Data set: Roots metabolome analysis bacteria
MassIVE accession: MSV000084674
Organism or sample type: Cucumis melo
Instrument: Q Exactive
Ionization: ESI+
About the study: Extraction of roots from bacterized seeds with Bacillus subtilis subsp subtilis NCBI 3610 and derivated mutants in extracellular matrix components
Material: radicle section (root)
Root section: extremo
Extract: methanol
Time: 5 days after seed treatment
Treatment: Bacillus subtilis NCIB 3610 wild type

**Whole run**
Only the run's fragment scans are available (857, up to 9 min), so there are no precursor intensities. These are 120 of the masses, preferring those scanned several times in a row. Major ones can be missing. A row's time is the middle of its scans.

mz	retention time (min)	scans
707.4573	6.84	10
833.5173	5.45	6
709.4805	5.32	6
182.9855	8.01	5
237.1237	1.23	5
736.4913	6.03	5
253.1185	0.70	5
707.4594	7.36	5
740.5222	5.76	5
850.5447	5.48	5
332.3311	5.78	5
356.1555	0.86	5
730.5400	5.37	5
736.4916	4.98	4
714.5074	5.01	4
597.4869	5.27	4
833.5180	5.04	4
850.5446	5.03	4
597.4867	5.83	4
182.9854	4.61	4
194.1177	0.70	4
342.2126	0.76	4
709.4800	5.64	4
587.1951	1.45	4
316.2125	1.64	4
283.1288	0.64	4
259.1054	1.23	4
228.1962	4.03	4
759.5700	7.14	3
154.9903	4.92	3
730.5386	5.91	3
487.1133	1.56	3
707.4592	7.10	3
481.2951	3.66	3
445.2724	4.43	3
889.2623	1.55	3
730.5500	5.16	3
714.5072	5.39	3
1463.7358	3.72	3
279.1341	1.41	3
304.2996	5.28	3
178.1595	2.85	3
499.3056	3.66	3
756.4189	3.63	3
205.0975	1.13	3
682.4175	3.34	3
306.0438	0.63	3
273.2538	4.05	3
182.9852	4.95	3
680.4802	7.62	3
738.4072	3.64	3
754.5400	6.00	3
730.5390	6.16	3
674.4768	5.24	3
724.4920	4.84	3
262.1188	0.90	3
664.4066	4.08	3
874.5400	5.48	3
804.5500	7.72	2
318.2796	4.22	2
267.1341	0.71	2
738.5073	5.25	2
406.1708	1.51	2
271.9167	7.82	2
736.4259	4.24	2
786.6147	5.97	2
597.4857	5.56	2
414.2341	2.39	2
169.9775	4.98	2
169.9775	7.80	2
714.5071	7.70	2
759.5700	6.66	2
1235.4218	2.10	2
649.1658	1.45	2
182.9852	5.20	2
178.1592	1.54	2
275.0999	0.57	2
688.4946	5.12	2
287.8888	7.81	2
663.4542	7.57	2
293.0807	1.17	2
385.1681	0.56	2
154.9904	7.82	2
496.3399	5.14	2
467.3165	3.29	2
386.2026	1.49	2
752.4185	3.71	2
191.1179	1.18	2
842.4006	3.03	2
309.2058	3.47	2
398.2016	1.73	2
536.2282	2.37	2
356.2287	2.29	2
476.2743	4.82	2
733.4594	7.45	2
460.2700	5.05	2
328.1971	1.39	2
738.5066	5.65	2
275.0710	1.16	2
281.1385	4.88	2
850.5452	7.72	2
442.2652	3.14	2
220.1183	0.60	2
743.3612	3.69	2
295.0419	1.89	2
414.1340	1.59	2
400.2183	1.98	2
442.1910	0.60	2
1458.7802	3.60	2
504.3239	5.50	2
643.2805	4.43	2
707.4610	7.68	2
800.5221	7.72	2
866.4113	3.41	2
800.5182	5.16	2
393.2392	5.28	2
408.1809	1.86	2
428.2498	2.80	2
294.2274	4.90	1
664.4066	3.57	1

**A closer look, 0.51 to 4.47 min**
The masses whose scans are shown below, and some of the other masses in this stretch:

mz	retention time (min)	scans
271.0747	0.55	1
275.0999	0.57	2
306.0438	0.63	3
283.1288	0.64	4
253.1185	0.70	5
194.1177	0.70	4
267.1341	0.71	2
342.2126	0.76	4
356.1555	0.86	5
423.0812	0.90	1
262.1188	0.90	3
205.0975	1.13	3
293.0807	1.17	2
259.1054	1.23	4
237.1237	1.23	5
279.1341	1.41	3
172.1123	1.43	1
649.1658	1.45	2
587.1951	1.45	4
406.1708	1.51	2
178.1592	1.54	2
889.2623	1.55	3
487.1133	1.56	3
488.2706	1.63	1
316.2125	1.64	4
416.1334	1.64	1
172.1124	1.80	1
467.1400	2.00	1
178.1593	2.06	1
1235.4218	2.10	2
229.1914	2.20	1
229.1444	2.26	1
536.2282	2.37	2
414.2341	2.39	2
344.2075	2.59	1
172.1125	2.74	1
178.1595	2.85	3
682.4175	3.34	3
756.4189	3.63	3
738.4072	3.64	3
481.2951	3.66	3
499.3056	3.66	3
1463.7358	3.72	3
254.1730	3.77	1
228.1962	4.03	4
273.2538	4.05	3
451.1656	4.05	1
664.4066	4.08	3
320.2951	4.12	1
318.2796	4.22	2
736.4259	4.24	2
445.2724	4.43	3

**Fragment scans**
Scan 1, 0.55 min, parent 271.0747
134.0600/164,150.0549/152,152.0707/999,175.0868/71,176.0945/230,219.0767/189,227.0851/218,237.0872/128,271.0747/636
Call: [M+H]+ of C11H14N2O4S; best candidate, uncertain: Cc1ncc(CO)c(C2NC(C(=O)O)CS2)c1O. Estimated probability 0.56. Class: Carboxylic acids and derivatives.
Peak assignments:
- 134.0600 C8H8NO+
- 150.0549 C8H8NO2+
- 152.0707 C8H10NO2+
- 175.0868 C10H11N2O+
- 176.0945 C10H12N2O+•
- 219.0767 C11H11N2O3+
- 227.0851 C10H15N2O2S+
- 237.0872 C11H13N2O4+
- 271.0747 C11H15N2O4S+ (precursor)
Chance of each structure for C11H14N2O4S [M+H]+:
- Cc1ncc(CO)c(C2NC(C(=O)O)CS2)c1O: 56%
- Cc1ncc(CO)c(C=NC(CS)C(=O)O)c1O (in silico): 7%
- none of these: 37%

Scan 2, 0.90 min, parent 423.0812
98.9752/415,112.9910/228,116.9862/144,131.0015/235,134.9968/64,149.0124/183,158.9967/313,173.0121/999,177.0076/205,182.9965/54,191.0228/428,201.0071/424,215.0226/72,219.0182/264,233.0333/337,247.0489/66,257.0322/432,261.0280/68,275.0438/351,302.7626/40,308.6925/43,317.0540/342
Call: Likely metal adduct ion. Estimated probability 0.66.

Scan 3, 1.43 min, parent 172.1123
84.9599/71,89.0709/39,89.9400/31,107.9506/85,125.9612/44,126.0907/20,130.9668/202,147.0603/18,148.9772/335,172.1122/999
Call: Likely inorganic or metal-containing ion. Estimated probability 0.80.

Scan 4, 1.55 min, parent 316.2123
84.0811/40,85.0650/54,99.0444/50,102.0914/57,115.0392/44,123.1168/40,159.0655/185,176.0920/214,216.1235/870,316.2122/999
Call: [M+H]+ of C16H29NO5; best candidate, uncertain: COC(=O)CCC(=O)OCCN1C(C)(C)CC(O)CC1(C)C. Estimated probability 0.66.
Peak assignments:
- 84.0811 C5H10N+
- 85.0650 C5H9O+
- 99.0444 C5H7O2+
- 102.0914 C5H12NO+
- 115.0392 C5H7O3+
- 123.1168 C9H15+
- 159.0655 C7H11O4+
- 176.0920 C7H14NO4+
- 216.1235 C10H18NO4+
- 316.2122 C16H30NO5+ (precursor)
Chance of each structure for C16H29NO5 [M+H]+:
- COC(=O)CCC(=O)OCCN1C(C)(C)CC(O)CC1(C)C: 66%
- C=C(CC(=O)OC)OOCCN1C(C)(C)CC(O)CC1(C)C: 6%
- COC(=O)CCC(=O)OCCN1C(C)(C)CCC(O)C1(C)C: 3%
- none of these: 25%

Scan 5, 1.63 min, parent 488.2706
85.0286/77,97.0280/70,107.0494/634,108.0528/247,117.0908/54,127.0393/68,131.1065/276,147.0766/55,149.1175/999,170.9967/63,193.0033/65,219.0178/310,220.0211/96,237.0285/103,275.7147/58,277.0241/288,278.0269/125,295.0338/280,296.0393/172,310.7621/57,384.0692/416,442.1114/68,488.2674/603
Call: Composition C20H42NO12+; not identified further.

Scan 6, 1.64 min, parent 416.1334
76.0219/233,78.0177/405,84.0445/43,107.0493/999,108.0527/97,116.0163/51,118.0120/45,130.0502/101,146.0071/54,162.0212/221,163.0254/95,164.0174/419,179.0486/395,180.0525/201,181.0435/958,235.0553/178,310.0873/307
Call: Small ions: 130.0502 C5H8NO3+, 107.0493 C7H7O+. No formula scored well. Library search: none.

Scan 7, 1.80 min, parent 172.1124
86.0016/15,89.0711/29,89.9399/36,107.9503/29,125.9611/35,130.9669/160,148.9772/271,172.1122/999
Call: Likely inorganic or metal-containing ion. Estimated probability 0.80.

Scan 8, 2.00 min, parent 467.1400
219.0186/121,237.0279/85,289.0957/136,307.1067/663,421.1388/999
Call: Likely metal adduct ion. Estimated probability 0.72.

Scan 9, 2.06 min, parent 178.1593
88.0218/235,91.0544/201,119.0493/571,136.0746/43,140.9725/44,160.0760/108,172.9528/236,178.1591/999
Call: Ion formula probably C12H20N+.

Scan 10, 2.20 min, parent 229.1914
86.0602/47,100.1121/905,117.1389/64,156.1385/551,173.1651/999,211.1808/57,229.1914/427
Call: [M+H]+ of C12H24N2O2, probably N-[6-(propanoylamino)hexyl]propanamide, CCC(=O)NCCCCCCNC(=O)CC. Estimated probability 0.74. Class: Carboxylic acids and derivatives.
Peak assignments:
- 86.0602 C4H8NO+ from *CNC(=O)CC
- 100.1121 C6H14N+
- 117.1389 C6H17N2+
- 156.1385 C9H18NO+ from *CCCCCCNC(=O)CC
- 173.1651 C9H21N2O+ from *NCCCCCCNC(=O)CC
- 211.1808 C12H23N2O+
- 229.1914 C12H25N2O2+ (precursor)
Chance of each structure for C12H24N2O2 [M+H]+:
- N-[6-(propanoylamino)hexyl]propanamide, CCC(=O)NCCCCCCNC(=O)CC: 74%
- none of these: 26%

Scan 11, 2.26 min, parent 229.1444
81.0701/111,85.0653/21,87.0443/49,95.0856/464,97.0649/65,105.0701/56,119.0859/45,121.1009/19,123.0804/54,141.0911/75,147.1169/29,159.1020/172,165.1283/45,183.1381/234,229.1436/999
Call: Ion C12H21O4+, likely [M+H]+ of C12H20O4; structure open. Estimated probability 0.85.
Peak assignments:
- 81.0701 C6H9+
- 85.0653 C5H9O+
- 87.0443 C4H7O2+
- 95.0856 C7H11+
- 97.0649 C6H9O+
- 105.0701 C8H9+
- 119.0859 C9H11+
- 121.1009 C9H13+
- 123.0804 C8H11O+
- 141.0911 C8H13O2+
- 147.1169 C11H15+
- 159.1020 C8H15O3+
- 165.1283 C11H17O+
- 183.1381 C11H19O2+
- 229.1436 C12H21O4+ (precursor)

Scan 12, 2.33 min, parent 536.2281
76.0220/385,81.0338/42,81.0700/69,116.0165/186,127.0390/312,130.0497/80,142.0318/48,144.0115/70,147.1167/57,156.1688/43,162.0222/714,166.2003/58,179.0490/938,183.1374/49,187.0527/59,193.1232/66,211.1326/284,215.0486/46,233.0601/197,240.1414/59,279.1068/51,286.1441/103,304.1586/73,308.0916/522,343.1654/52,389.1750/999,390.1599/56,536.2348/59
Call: Ion C22H38N3O10S+, likely [M+H]+ of C22H37N3O10S; structure open. Estimated probability 0.82. Class: Carboxylic acids and derivatives.
Peak assignments:
- 76.0220 C2H6NS+
- 81.0338 C5H5O+
- 81.0700 C6H9+
- 116.0165 C4H6NOS+
- 127.0390 C6H7O3+
- 130.0497 C5H8NO3+
- 142.0318 C6H8NOS+
- 144.0115 C5H6NO2S+
- 147.1167 C11H15+
- 162.0222 C5H8NO3S+
- 183.1374 C11H19O2+
- 187.0527 C7H11N2O2S+
- 193.1232 C12H17O2+
- 211.1326 C12H19O3+
- 240.1414 C13H22NOS+
- 279.1068 C11H19O8+
- 304.1586 C14H26NO4S+
- 308.0916 C10H18N3O6S+
- 343.1654 C19H23N2O4+
- 389.1750 C17H29N2O6S+
- 390.1599 C17H28NO7S+

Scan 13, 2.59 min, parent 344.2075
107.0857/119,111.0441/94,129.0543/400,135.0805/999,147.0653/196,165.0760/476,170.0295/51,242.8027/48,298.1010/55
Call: Ion formula probably C17H30NO6+. Estimated probability 0.64.
Peak assignments:
- 107.0857 C8H11+
- 111.0441 C6H7O2+
- 129.0543 C6H9O3+
- 135.0805 C9H11O+
- 147.0653 C6H11O4+
- 165.0760 C6H13O5+

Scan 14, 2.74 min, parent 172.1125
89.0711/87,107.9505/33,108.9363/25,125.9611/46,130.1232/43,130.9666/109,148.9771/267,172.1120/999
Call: Likely inorganic or metal-containing ion. Estimated probability 0.80.

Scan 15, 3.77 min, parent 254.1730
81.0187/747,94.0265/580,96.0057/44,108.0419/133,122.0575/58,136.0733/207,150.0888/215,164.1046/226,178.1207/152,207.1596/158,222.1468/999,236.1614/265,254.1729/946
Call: Ion formula probably C12H25NNaO3+. Estimated probability 0.51.
Peak assignments:
- 94.0265 C3H5NNaO+
- 96.0057 C2H3NNaO2+
- 108.0419 C4H7NNaO+
- 122.0575 C5H9NNaO+
- 136.0733 C6H11NNaO+
- 150.0888 C7H13NNaO+
- 164.1046 C8H15NNaO+
- 178.1207 C9H17NNaO+
- 222.1468 C11H21NNaO2+
- 236.1614 C12H23NNaO2+
- 254.1729 C12H25NNaO3+ (precursor)

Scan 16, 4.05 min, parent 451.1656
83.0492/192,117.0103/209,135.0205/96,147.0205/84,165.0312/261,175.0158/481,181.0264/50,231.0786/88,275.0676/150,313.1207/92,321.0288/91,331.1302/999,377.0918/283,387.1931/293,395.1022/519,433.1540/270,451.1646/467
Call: Mass differences fit H2O to 433.1540, C4H8 to 395.1022. Tentative formulas, best first: C19H33O8P2+ 0.62. If right, neutral C19H32O8P2, [M+H]+. Assuming C19H33O8P2+: assigned ions: 433.1540 C19H31O7P2+, 395.1022 C15H25O8P2+, 377.0918 C15H23O7P2+, 321.0288 C11H15O7P2+, 313.1207 C15H22O5P+, 231.0786 C10H16O4P+, 181.0264 C5H10O5P+, 175.0158 C6H8O4P+, 165.0312 C5H10O4P+, 147.0205 C5H8O3P+, 135.0205 C4H8O3P+, 83.0492 C5H7O+. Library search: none.

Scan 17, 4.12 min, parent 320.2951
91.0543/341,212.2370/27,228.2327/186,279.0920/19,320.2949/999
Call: Ion C21H38NO+, likely [M]+ of C21H38NO; structure open. Estimated probability 0.91. Class: Benzene and substituted derivatives.
Peak assignments:
- 91.0543 C7H7+
- 212.2370 C14H30N+
- 228.2327 C14H30NO+
- 320.2949 C21H38NO+ (precursor)

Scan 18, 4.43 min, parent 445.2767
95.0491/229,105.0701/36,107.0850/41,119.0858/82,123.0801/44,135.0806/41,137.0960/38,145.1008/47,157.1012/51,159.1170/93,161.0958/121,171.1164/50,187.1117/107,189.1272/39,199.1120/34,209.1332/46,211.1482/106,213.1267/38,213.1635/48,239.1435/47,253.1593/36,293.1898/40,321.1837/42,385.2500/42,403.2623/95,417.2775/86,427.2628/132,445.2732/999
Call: Ion formula probably C30H37O3+. This ion alone may not settle the call. Estimated probability 0.61.
Peak assignments:
- 95.0491 C6H7O+
- 105.0701 C8H9+
- 107.0850 C8H11+
- 119.0858 C9H11+
- 123.0801 C8H11O+
- 135.0806 C9H11O+
- 137.0960 C9H13O+
- 145.1008 C11H13+
- 157.1012 C12H13+
- 159.1170 C12H15+
- 161.0958 C11H13O+
- 171.1164 C13H15+
- 187.1117 C13H15O+
- 189.1272 C13H17O+
- 199.1120 C14H15O+
- 209.1332 C16H17+
- 211.1482 C16H19+
- 213.1267 C15H17O+
- 213.1635 C16H21+
- 239.1435 C17H19O+
- 253.1593 C18H21O+
- 293.1898 C21H25O+
- 321.1837 C22H25O2+
- 403.2623 C28H35O2+
- 417.2775 C29H37O2+
- 427.2628 C30H35O2+
- 445.2732 C30H37O3+ (precursor)

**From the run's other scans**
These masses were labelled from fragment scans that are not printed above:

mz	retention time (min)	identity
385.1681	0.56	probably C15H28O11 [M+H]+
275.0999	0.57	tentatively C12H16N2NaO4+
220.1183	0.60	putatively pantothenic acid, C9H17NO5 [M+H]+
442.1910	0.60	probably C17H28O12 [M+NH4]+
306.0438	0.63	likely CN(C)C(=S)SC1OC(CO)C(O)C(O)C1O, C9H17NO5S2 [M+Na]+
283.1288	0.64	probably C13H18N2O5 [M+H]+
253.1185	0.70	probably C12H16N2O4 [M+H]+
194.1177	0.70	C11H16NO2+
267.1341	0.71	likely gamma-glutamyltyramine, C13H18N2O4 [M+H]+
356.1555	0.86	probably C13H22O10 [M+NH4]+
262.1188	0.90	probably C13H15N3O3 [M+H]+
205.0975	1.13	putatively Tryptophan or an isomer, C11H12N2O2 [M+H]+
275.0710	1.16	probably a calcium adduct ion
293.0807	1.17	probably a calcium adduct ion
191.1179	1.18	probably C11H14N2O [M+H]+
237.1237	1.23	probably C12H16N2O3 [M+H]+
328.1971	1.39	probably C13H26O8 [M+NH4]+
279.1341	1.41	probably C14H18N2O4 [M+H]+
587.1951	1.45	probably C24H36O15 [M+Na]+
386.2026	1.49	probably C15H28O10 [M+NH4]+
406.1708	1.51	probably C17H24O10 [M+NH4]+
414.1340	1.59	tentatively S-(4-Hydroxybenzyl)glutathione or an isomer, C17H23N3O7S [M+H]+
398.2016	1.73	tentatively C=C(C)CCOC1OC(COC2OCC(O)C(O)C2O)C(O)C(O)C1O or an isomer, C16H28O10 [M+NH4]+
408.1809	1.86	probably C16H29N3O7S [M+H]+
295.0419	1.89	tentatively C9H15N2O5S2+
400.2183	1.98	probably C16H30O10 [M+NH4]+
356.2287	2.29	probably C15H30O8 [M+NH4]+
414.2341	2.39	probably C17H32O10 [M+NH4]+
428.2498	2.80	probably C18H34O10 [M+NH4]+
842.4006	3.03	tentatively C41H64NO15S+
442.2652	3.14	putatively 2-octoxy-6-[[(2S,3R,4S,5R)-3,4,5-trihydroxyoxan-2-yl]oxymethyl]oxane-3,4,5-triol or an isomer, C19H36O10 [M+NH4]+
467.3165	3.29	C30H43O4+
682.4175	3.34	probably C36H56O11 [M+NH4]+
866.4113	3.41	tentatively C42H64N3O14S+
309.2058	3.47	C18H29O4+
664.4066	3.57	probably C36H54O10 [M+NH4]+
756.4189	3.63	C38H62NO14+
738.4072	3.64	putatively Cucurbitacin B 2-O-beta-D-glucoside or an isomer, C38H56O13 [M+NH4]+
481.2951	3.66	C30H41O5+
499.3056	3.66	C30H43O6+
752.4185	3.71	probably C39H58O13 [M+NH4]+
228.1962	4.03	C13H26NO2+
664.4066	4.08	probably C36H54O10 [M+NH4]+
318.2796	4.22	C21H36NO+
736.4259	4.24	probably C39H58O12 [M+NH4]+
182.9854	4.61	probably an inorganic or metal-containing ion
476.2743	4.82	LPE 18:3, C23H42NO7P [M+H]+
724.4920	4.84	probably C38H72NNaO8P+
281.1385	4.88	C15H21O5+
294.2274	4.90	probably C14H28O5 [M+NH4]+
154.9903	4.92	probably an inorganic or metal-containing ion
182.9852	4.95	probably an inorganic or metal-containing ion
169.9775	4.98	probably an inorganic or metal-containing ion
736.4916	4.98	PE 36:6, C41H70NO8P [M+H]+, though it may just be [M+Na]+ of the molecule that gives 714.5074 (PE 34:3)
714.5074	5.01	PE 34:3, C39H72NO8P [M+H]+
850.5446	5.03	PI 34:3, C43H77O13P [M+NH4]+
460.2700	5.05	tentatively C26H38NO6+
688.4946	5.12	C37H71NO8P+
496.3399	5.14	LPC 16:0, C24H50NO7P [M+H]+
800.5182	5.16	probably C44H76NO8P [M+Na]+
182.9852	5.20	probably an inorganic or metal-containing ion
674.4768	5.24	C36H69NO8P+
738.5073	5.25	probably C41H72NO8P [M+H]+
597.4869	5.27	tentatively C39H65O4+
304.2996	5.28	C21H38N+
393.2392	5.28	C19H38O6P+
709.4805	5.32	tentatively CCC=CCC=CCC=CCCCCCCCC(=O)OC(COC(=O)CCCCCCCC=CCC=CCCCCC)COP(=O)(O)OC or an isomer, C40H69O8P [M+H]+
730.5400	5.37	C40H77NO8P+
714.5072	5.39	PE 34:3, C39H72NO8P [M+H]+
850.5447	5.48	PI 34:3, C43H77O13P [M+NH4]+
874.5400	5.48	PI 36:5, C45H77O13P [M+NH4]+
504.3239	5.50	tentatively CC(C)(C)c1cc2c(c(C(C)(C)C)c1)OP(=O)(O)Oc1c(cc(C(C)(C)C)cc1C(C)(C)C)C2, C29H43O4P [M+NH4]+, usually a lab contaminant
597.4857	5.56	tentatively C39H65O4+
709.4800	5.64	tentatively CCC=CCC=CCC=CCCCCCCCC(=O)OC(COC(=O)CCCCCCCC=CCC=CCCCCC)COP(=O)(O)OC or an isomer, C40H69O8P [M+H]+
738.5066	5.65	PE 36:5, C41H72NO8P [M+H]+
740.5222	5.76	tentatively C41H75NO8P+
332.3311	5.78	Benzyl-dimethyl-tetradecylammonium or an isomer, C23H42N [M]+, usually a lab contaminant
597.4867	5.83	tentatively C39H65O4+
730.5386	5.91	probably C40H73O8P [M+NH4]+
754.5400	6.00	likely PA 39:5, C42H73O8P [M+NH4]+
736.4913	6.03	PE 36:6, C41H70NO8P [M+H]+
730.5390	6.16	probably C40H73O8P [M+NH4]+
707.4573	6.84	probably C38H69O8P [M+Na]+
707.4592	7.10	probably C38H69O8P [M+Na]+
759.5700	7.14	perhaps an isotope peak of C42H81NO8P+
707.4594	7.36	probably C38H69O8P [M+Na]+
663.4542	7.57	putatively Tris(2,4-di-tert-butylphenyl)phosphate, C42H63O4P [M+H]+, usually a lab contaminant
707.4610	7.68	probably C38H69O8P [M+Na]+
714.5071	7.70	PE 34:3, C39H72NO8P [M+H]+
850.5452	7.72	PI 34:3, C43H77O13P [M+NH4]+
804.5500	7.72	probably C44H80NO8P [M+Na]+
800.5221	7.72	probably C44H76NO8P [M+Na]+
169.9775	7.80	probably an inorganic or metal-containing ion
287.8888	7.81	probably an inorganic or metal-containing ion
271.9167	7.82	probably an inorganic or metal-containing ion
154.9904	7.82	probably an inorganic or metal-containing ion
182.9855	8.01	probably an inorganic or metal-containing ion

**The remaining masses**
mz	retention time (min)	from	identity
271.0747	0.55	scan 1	tentatively Cc1ncc(CO)c(C2NC(C(=O)O)CS2)c1O, C11H14N2O4S [M+H]+
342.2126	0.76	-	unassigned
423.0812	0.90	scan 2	probably a metal adduct ion
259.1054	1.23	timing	probably [M+Na]+ of the molecule that gives 237.1237 (C12H16N2O3)
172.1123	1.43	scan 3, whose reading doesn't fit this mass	unassigned
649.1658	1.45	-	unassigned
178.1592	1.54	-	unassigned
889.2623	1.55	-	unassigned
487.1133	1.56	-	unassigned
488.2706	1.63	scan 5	probably C20H42NO12+
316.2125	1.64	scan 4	tentatively COC(=O)CCC(=O)OCCN1C(C)(C)CC(O)CC1(C)C, C16H29NO5 [M+H]+, usually a lab contaminant
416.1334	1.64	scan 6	unassigned
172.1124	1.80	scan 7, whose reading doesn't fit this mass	unassigned
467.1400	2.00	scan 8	probably a metal adduct ion
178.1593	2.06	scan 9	tentatively C12H20N+
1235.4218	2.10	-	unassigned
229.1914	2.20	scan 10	likely N-[6-(propanoylamino)hexyl]propanamide, C12H24N2O2 [M+H]+
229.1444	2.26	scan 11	probably C12H20O4 [M+H]+
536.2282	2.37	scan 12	probably C22H37N3O10S [M+H]+
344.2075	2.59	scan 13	tentatively C17H30NO6+
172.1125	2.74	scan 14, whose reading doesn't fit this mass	unassigned
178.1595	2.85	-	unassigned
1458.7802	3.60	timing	probably [2M+NH4]+ of the molecule that gives 738.4072 (putatively Cucurbitacin B 2-O-beta-D-glucoside or an isomer)
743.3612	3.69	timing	probably [M+Na]+ of the molecule that gives 738.4072 (putatively Cucurbitacin B 2-O-beta-D-glucoside or an isomer)
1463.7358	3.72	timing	probably [2M+Na]+ of the molecule that gives 738.4072 (putatively Cucurbitacin B 2-O-beta-D-glucoside or an isomer)
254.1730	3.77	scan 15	tentatively C12H25NNaO3+
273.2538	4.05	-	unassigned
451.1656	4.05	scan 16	unassigned
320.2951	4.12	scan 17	probably C21H38NO [M]+
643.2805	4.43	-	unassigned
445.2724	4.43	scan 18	tentatively C30H37O3+
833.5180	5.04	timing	probably [M+H]+ of the molecule that gives 850.5446 (PI 34:3)
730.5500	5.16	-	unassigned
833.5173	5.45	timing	probably [M+H]+ of the molecule that gives 850.5447 (PI 34:3)
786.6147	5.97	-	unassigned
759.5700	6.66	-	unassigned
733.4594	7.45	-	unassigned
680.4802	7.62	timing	probably [M+NH4]+ of the molecule that gives 663.4542 (putatively Tris(2,4-di-tert-butylphenyl)phosphate), usually a lab contaminant

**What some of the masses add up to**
- At 1.23 min, 2 masses probably come from one molecule, C12H16N2O3: 237.1237 [M+H]+ and 259.1054 [M+Na]+.
- At 3.64 min, 4 masses probably come from one molecule, putatively Cucurbitacin B 2-O-beta-D-glucoside or an isomer (C38H56O13): 738.4072 [M+NH4]+, 743.3612 [M+Na]+, 1463.7358 [2M+Na]+ and 1458.7802 [2M+NH4]+.
- At 5.03 min, 2 masses probably come from one molecule, PI 34:3 (C43H77O13P): 850.5446 [M+NH4]+ and 833.5180 [M+H]+.
- At 5.48 min, 2 masses probably come from one molecule, PI 34:3 (C43H77O13P): 850.5447 [M+NH4]+ and 833.5173 [M+H]+.
- At 7.57 min, 2 masses probably come from one molecule, putatively Tris(2,4-di-tert-butylphenyl)phosphate (C42H63O4P), usually a lab contaminant: 663.4542 [M+H]+ and 680.4802 [M+NH4]+.